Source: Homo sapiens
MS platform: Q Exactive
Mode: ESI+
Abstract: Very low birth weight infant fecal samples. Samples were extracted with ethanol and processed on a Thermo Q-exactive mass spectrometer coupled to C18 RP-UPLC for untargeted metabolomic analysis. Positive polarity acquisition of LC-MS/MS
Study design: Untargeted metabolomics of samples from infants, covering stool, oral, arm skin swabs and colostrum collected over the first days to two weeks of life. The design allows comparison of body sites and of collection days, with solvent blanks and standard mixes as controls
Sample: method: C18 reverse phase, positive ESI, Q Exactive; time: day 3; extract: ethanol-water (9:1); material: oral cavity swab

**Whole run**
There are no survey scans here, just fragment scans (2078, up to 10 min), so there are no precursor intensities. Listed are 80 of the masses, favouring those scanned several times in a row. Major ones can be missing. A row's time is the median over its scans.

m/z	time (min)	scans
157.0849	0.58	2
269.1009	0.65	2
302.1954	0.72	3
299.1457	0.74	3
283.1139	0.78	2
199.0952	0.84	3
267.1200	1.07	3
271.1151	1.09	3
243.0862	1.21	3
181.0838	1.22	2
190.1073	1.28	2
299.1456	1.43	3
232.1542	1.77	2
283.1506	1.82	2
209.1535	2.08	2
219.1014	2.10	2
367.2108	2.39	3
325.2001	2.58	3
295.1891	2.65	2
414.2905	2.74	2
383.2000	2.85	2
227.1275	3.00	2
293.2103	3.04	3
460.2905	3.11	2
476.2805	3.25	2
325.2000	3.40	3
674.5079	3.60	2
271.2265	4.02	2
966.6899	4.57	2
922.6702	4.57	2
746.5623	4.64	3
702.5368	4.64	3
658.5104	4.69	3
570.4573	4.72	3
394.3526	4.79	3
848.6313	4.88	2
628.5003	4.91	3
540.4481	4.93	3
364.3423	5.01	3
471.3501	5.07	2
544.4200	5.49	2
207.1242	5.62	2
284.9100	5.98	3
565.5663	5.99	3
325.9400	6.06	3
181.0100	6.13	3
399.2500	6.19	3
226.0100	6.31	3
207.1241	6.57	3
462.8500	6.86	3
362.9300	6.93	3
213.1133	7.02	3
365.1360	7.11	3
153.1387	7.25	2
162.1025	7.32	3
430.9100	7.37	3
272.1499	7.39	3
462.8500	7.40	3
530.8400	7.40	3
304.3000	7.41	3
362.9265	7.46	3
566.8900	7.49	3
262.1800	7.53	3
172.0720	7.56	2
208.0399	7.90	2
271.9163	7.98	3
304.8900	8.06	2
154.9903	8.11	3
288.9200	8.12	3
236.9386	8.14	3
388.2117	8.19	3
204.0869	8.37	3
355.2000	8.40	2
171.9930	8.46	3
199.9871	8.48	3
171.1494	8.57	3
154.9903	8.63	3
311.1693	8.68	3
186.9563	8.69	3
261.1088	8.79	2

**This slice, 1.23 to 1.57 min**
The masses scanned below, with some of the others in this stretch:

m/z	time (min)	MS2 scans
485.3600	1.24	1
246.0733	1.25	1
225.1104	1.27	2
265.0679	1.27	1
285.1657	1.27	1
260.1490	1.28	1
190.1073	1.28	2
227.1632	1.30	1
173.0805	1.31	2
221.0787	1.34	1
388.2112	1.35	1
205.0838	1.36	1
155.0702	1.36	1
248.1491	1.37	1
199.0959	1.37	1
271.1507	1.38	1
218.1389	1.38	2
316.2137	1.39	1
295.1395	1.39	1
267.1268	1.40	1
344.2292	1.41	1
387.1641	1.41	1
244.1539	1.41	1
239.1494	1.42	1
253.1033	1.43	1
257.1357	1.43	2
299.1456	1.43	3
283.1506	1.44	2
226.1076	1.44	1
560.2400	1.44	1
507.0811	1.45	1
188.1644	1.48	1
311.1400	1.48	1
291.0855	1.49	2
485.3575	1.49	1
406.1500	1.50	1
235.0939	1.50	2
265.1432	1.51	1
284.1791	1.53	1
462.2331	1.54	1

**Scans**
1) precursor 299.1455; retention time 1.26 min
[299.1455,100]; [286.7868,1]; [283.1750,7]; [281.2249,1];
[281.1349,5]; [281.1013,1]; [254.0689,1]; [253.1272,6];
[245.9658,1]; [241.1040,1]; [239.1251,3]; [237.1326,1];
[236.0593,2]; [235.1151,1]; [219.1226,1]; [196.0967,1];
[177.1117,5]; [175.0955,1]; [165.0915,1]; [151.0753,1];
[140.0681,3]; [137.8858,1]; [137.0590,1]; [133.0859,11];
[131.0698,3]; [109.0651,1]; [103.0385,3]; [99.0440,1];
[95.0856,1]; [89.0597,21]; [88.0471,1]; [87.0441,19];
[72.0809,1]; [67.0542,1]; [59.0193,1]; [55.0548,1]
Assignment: Likely formula C13H24O6 ([M+Na]+, ion C13H24NaO6+). A better scan would help confirm this. Confidence 0.71.
Assigned peaks:
- 87.0441: C4H7O2+
- 89.0597: C4H9O2+
- 95.0856: C7H11+
- 99.0440: C5H7O2+
- 103.0385: C4H7O3+
- 109.0651: C7H9O+
- 131.0698: C6H11O3+
- 133.0859: C6H13O3+
- 137.0590: C8H9O2+
- 175.0955: C8H15O4+
- 177.1117: C8H17O4+
- 219.1226: C10H19O5+
- 237.1326: C10H21O6+
- 239.1251: C11H20NaO4+
- 241.1040: C10H18NaO5+
- 281.1349: C13H22NaO5+
- 299.1455: precursor

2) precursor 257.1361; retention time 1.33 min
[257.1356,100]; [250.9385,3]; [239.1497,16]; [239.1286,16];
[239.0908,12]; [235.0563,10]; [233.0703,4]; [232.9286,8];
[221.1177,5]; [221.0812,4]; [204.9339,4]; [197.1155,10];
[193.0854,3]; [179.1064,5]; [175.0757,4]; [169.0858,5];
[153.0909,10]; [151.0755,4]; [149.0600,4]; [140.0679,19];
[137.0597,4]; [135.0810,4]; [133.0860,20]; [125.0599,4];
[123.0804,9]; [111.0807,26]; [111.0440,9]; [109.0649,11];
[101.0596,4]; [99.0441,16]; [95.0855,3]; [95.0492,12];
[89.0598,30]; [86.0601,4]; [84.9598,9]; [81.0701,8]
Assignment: Mass differences fit C2H4O2 to 197.1155. Fragments with one fitting formula: 95.0855 C7H11+, 89.0598 C4H9O2+, 86.0601 C4H8NO+, 81.0701 C6H9+. Commonly read as 89.0598 (polyethylene glycol unit), though other structures fit.

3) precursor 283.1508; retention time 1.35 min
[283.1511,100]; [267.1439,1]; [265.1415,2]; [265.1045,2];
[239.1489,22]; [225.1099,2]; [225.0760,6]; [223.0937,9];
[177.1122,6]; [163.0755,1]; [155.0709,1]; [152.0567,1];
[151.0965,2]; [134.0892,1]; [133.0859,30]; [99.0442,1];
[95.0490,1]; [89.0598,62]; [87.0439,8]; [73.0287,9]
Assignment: Tentative composition C13H24NaO5+. A better scan would help confirm this. Confidence 0.85.
Assigned peaks:
- 73.0287: C3H5O2+
- 87.0439: C4H7O2+
- 89.0598: C4H9O2+
- 133.0859: C6H13O3+
- 177.1122: C8H17O4+
- 223.0937: C10H16NaO4+
- 283.1511: precursor

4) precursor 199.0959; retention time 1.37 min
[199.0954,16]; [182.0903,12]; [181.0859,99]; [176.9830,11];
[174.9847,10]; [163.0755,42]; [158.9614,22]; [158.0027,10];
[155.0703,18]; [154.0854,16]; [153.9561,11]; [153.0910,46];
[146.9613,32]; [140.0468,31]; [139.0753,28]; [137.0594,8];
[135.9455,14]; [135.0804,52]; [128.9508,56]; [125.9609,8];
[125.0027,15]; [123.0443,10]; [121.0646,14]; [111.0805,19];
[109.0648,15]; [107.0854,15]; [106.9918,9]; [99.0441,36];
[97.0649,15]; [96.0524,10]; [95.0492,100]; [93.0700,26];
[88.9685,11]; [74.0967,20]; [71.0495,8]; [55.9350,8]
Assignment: Likely formula C10H14O4 ([M+H]+, ion C10H15O4+). A better scan would help confirm this. Confidence 0.87.
Ranked candidates for C10H14O4 [M+H]+:
- 1-(2-methyl-5-oxooxolan-2-yl)pentane-1,4-dione, CC(=O)CCC(=O)C1(C)CCC(=O)O1: 32%
- 2-(3-carboxy-2-hydroxypropyl)-3-methyl-2-cyclopentenone, CC1=C(CC(O)CC(=O)O)C(=O)CC1: 5%
- Stagonolide d, CC1OC(=O)CCC(O)C=CC2OC12: 4%
- not listed: 59%
Assigned peaks:
- 71.0495: C4H7O+
- 93.0700: C7H9+
- 95.0492: C6H7O+
- 97.0649: C6H9O+
- 99.0441: C5H7O2+
- 107.0854: C8H11+
- 109.0648: C7H9O+
- 111.0805: C7H11O+
- 121.0646: C8H9O+
- 123.0443: C7H7O2+
- 135.0804: C9H11O+
- 137.0594: C8H9O2+
- 139.0753: C8H11O2+
- 140.0468: C7H8O3+•
- 153.0910: C9H13O2+
- 155.0703: C8H11O3+
- 163.0755: C10H11O2+
- 181.0859: C10H13O3+
- 199.0954: precursor

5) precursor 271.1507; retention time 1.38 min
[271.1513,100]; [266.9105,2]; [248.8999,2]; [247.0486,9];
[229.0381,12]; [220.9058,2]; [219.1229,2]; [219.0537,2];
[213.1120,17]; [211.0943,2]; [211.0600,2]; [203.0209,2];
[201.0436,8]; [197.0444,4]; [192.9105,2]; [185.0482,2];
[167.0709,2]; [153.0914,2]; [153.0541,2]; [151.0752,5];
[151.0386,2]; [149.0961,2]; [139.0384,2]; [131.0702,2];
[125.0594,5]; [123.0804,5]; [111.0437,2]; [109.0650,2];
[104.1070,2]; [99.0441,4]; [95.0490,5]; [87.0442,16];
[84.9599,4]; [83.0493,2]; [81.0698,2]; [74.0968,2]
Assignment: Fragments with one fitting formula: 104.1070 C5H14NO+, 87.0442 C4H7O2+, 81.0698 C6H9+, 74.0968 C4H12N+.

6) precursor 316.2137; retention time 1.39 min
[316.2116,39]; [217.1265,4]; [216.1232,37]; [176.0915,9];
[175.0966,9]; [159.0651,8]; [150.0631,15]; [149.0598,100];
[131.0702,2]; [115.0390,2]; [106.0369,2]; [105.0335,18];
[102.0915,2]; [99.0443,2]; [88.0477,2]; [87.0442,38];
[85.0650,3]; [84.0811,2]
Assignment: Likely formula C16H29NO5 ([M+H]+, ion C16H30NO5+). A better scan would help confirm this. Confidence 0.80.
Ranked candidates for C16H29NO5 [M+H]+:
- COC(=O)CCC(=O)OCCN1C(C)(C)CC(O)CC1(C)C: 35%
- C=C(CC(=O)OC)OOCCN1C(C)(C)CC(O)CC1(C)C: 4%
- not listed: 61%
Assigned peaks:
- 87.0442: C4H7O2+
- 105.0335: C7H5O+
- 149.0598: C9H9O2+
- 159.0651: C7H11O4+
- 175.0966: C8H15O4+
- 176.0915: C7H14NO4+
- 216.1232: C10H18NO4+
- 316.2116: precursor

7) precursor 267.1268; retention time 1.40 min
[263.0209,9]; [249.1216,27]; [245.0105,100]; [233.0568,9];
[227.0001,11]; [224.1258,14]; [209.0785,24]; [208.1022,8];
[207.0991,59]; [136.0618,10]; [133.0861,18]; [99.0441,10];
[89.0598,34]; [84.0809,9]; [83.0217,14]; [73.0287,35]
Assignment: Fragments with one fitting formula: 89.0598 C4H9O2+, 84.0809 C5H10N+, 73.0287 C3H5O2+. Commonly read as 89.0598 (polyethylene glycol unit), though other structures fit.

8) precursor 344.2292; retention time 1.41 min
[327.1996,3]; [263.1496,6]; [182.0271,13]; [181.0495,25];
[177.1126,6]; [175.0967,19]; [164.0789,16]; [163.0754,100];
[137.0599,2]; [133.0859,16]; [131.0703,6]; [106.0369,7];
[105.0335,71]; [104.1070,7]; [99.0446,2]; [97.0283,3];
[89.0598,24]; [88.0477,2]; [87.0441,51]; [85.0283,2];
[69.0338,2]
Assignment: Likely heptaethylene glycol, OCCOCCOCCOCCOCCOCCOCCO (C14H30O8, [M+NH4]+). Confidence 0.73. Likely class: Organooxygen compounds.
Ranked candidates for C14H30O8 [M+NH4]+:
- heptaethylene glycol, OCCOCCOCCOCCOCCOCCOCCO: 73%
- not listed: 27%
Assigned peaks:
- 87.0441: C4H7O2+
- 89.0598: C4H9O2+ (piece *CCOCCO)
- 105.0335: C7H5O+
- 131.0703: C6H11O3+
- 133.0859: C6H13O3+ (piece *CCOCCOCCO)
- 163.0754: C10H11O2+
- 175.0967: C8H15O4+
- 177.1126: C8H17O4+ (piece *CCOCCOCCOCCO)
- 263.1496: C12H23O6+

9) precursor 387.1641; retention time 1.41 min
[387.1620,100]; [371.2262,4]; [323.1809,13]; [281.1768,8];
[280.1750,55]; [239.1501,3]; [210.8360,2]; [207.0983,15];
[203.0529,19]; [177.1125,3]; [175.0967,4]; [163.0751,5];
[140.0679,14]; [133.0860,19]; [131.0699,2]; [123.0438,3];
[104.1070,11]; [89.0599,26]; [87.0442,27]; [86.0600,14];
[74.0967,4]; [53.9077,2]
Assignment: Tentative composition C16H28NaO9+.

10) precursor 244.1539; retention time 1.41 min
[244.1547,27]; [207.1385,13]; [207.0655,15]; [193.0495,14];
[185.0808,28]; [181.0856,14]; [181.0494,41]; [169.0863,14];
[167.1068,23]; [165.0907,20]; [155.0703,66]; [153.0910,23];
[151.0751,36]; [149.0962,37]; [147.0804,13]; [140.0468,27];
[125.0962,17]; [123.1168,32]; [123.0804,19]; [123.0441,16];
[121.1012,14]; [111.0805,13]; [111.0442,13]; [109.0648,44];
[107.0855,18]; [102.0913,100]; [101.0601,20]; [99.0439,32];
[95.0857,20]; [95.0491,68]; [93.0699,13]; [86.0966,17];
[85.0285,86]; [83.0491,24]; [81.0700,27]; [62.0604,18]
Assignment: Tentative composition C12H22NO4+. Confidence 0.81.
Assigned peaks:
- 81.0700: C6H9+
- 83.0491: C5H7O+
- 85.0285: C4H5O2+
- 93.0699: C7H9+
- 95.0491: C6H7O+
- 95.0857: C7H11+
- 99.0439: C5H7O2+
- 101.0601: C5H9O2+
- 107.0855: C8H11+
- 109.0648: C7H9O+
- 111.0442: C6H7O2+
- 111.0805: C7H11O+
- 121.1012: C9H13+
- 123.0441: C7H7O2+
- 123.0804: C8H11O+
- 123.1168: C9H15+
- 125.0962: C8H13O+
- 140.0468: C7H8O3+•
- 147.0804: C10H11O+
- 149.0962: C10H13O+
- 151.0751: C9H11O2+
- 153.0910: C9H13O2+
- 155.0703: C8H11O3+
- 165.0907: C10H13O2+
- 167.1068: C10H15O2+
- 169.0863: C9H13O3+
- 181.0856: C10H13O3+
- 185.0808: C9H13O4+
- 244.1547: precursor

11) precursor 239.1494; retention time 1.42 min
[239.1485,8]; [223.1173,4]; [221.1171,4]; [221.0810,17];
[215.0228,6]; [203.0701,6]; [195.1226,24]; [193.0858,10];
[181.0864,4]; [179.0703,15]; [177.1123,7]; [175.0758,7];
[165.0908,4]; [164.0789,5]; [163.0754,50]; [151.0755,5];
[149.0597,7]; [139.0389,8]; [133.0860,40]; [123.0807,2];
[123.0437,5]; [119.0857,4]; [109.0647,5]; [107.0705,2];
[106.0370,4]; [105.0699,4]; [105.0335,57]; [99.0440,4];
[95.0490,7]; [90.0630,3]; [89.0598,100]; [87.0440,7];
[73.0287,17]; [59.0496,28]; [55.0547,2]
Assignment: [M+H]+ of C10H22O6; probably pentaethylene glycol, OCCOCCOCCOCCOCCO or a near isomer. Confidence 0.70. Likely class: Organooxygen compounds.
Ranked candidates for C10H22O6 [M+H]+:
- pentaethylene glycol, OCCOCCOCCOCCOCCO: 44%
- not listed: 56%
Assigned peaks:
- 59.0496: C3H7O+
- 73.0287: C3H5O2+
- 87.0440: C4H7O2+
- 89.0598: C4H9O2+
- 95.0490: C6H7O+
- 99.0440: C5H7O2+
- 105.0335: C7H5O+
- 109.0647: C7H9O+
- 123.0437: C7H7O2+
- 133.0860: C6H13O3+
- 151.0755: C9H11O2+
- 177.1123: C8H17O4+
- 195.1226: C8H19O5+
- 239.1485: precursor

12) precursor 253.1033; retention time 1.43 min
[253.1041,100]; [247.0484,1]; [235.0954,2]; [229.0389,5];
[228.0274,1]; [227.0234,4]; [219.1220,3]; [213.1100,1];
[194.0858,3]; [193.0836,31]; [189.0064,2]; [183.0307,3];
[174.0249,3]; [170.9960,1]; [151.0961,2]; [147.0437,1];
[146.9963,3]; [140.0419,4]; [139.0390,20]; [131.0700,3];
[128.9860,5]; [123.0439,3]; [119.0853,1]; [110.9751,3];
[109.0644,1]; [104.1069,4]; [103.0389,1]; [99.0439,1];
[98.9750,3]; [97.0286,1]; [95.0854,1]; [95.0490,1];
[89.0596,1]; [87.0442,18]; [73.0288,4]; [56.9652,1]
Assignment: Likely formula C11H18O5 ([M+Na]+, ion C11H18NaO5+). A better scan would help confirm this. Confidence 0.86.
Assigned peaks:
- 73.0288: C3H5O2+
- 87.0442: C4H7O2+
- 89.0596: C4H9O2+
- 99.0439: C5H7O2+
- 109.0644: C7H9O+
- 123.0439: C7H7O2+
- 131.0700: C6H11O3+
- 139.0390: C7H7O3+
- 151.0961: C6H15O4+
- 193.0836: C9H14NaO3+
- 235.0954: C11H16NaO4+
- 253.1041: precursor

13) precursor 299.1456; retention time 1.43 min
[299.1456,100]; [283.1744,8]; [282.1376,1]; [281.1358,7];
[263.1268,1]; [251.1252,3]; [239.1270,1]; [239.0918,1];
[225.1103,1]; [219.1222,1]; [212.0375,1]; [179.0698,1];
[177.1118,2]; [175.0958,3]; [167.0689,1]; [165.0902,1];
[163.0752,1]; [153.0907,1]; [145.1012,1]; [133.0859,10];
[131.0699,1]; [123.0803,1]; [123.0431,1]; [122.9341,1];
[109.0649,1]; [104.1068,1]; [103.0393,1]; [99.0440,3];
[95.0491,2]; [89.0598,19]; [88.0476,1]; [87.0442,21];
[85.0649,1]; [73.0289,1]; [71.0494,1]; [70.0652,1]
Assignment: Likely formula C13H24O6 ([M+Na]+, ion C13H24NaO6+). A better scan would help confirm this. Confidence 0.84.
Assigned peaks:
- 87.0442: C4H7O2+
- 89.0598: C4H9O2+
- 95.0491: C6H7O+
- 99.0440: C5H7O2+
- 123.0803: C8H11O+
- 131.0699: C6H11O3+
- 133.0859: C6H13O3+
- 175.0958: C8H15O4+
- 177.1118: C8H17O4+
- 225.1103: C10H18NaO4+
- 251.1252: C12H20NaO4+
- 281.1358: C13H22NaO5+
- 299.1456: precursor

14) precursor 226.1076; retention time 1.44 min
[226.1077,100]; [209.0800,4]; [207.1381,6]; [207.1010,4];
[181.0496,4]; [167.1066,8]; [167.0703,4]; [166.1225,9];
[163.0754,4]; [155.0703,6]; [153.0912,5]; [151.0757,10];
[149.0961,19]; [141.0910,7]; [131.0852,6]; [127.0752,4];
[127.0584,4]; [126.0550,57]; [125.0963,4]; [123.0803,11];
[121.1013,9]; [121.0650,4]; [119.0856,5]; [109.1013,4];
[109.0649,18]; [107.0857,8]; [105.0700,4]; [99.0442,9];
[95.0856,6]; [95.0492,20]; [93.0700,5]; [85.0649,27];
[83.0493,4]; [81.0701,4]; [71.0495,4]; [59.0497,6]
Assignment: Tentative composition C11H16NO4+. Confidence 0.83.
Assigned peaks:
- 59.0497: C3H7O+
- 71.0495: C4H7O+
- 81.0701: C6H9+
- 83.0493: C5H7O+
- 85.0649: C5H9O+
- 93.0700: C7H9+
- 95.0492: C6H7O+
- 95.0856: C7H11+
- 99.0442: C5H7O2+
- 105.0700: C8H9+
- 107.0857: C8H11+
- 109.0649: C7H9O+
- 109.1013: C8H13+
- 119.0856: C9H11+
- 121.0650: C8H9O+
- 121.1013: C9H13+
- 123.0803: C8H11O+
- 125.0963: C8H13O+
- 126.0550: C6H8NO2+
- 127.0752: C7H11O2+
- 131.0852: C10H11+
- 141.0910: C8H13O2+
- 149.0961: C10H13O+
- 151.0757: C9H11O2+
- 153.0912: C9H13O2+
- 155.0703: C8H11O3+
- 163.0754: C10H11O2+
- 167.0703: C9H11O3+
- 167.1066: C10H15O2+
- 181.0496: C9H9O4+
- 209.0800: C11H13O4+
- 226.1077: precursor

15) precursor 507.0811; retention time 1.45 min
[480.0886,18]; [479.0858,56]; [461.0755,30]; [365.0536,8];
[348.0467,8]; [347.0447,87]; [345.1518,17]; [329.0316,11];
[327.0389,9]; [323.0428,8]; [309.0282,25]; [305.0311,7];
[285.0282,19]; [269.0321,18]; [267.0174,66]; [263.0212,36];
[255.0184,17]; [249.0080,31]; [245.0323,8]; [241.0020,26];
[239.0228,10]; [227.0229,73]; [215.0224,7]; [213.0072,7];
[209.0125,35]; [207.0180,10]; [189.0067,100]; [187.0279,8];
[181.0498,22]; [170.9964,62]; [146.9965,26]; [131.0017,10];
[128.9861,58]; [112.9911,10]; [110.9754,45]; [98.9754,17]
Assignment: Reads as metal adduct ion. Confidence 0.75.

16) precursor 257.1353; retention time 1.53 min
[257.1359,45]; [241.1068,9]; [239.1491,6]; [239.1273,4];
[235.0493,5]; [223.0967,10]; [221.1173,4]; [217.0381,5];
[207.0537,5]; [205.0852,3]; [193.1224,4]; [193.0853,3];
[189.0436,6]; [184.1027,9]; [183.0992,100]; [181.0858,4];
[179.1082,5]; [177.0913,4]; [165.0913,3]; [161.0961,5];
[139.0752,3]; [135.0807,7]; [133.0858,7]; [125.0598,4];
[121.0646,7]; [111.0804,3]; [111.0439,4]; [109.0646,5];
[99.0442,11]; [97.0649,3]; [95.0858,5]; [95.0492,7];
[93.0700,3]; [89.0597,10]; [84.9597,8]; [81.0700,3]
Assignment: Likely formula C11H22O5 ([M+Na]+, ion C11H22NaO5+). A better scan would help confirm this. Confidence 0.71.
Assigned peaks:
- 89.0597: C4H9O2+
- 95.0492: C6H7O+
- 95.0858: C7H11+
- 99.0442: C5H7O2+
- 109.0646: C7H9O+
- 111.0439: C6H7O2+
- 121.0646: C8H9O+
- 133.0858: C6H13O3+
- 135.0807: C9H11O+
- 161.0961: C11H13O+
- 183.0992: C8H16NaO3+
- 257.1359: precursor

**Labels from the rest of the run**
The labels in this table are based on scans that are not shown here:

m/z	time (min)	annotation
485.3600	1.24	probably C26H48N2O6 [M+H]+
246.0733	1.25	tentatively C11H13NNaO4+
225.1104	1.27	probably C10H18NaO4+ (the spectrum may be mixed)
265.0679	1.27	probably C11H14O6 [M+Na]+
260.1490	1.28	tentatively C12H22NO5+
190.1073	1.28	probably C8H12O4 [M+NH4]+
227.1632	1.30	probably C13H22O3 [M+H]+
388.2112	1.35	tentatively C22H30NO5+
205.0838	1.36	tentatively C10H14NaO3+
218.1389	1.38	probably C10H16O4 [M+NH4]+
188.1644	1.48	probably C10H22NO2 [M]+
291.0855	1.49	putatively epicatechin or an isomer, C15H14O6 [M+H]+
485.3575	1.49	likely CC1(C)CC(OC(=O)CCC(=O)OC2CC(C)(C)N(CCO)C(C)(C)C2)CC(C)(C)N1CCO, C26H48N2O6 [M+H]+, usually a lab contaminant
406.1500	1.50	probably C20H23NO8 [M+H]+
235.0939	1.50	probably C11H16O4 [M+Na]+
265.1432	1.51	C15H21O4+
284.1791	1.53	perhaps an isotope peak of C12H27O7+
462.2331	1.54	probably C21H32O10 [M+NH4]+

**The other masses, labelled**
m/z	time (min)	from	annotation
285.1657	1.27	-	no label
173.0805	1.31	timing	probably [M+H]+ of the molecule that gives 190.1073 (C8H12O4)
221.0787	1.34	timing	probably [M+Na]+ of the molecule that gives 199.0959 (C10H14O4)
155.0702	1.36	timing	probably [M+H-H2O]+ of the molecule that gives 190.1073 (C8H12O4)
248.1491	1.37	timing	probably [M+NH4]+ of the molecule that gives 253.1033 (C11H18O5)
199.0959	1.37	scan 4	probably C10H14O4 [M+H]+
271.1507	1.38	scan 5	no label
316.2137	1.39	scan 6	probably C16H29NO5 [M+H]+
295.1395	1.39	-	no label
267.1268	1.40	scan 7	no label
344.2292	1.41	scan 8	likely heptaethylene glycol, C14H30O8 [M+NH4]+, usually a lab contaminant
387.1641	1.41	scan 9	tentatively C16H28NaO9+
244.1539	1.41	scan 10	tentatively C12H22NO4+
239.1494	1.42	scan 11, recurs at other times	likely pentaethylene glycol or an isomer, C10H22O6 [M+H]+, usually a lab contaminant (perhaps background, or a peak's tail)
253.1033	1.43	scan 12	probably C11H18O5 [M+Na]+
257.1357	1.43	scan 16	probably C11H22O5 [M+Na]+
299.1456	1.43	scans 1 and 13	probably C13H24O6 [M+Na]+
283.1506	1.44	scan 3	tentatively C13H24NaO5+
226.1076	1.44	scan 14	tentatively C11H16NO4+
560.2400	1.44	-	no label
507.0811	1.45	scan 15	probably a metal adduct ion
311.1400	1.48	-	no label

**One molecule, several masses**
- At 1.28 min, 3 masses probably come from one molecule, C8H12O4: 190.1073 [M+NH4]+, 173.0805 [M+H]+ and 155.0702 [M+H-H2O]+.
- At 1.37 min, 2 masses probably come from one molecule, C10H14O4: 199.0959 [M+H]+ and 221.0787 [M+Na]+.
- At 1.43 min, 2 masses probably come from one molecule, C11H18O5: 253.1033 [M+Na]+ and 248.1491 [M+NH4]+.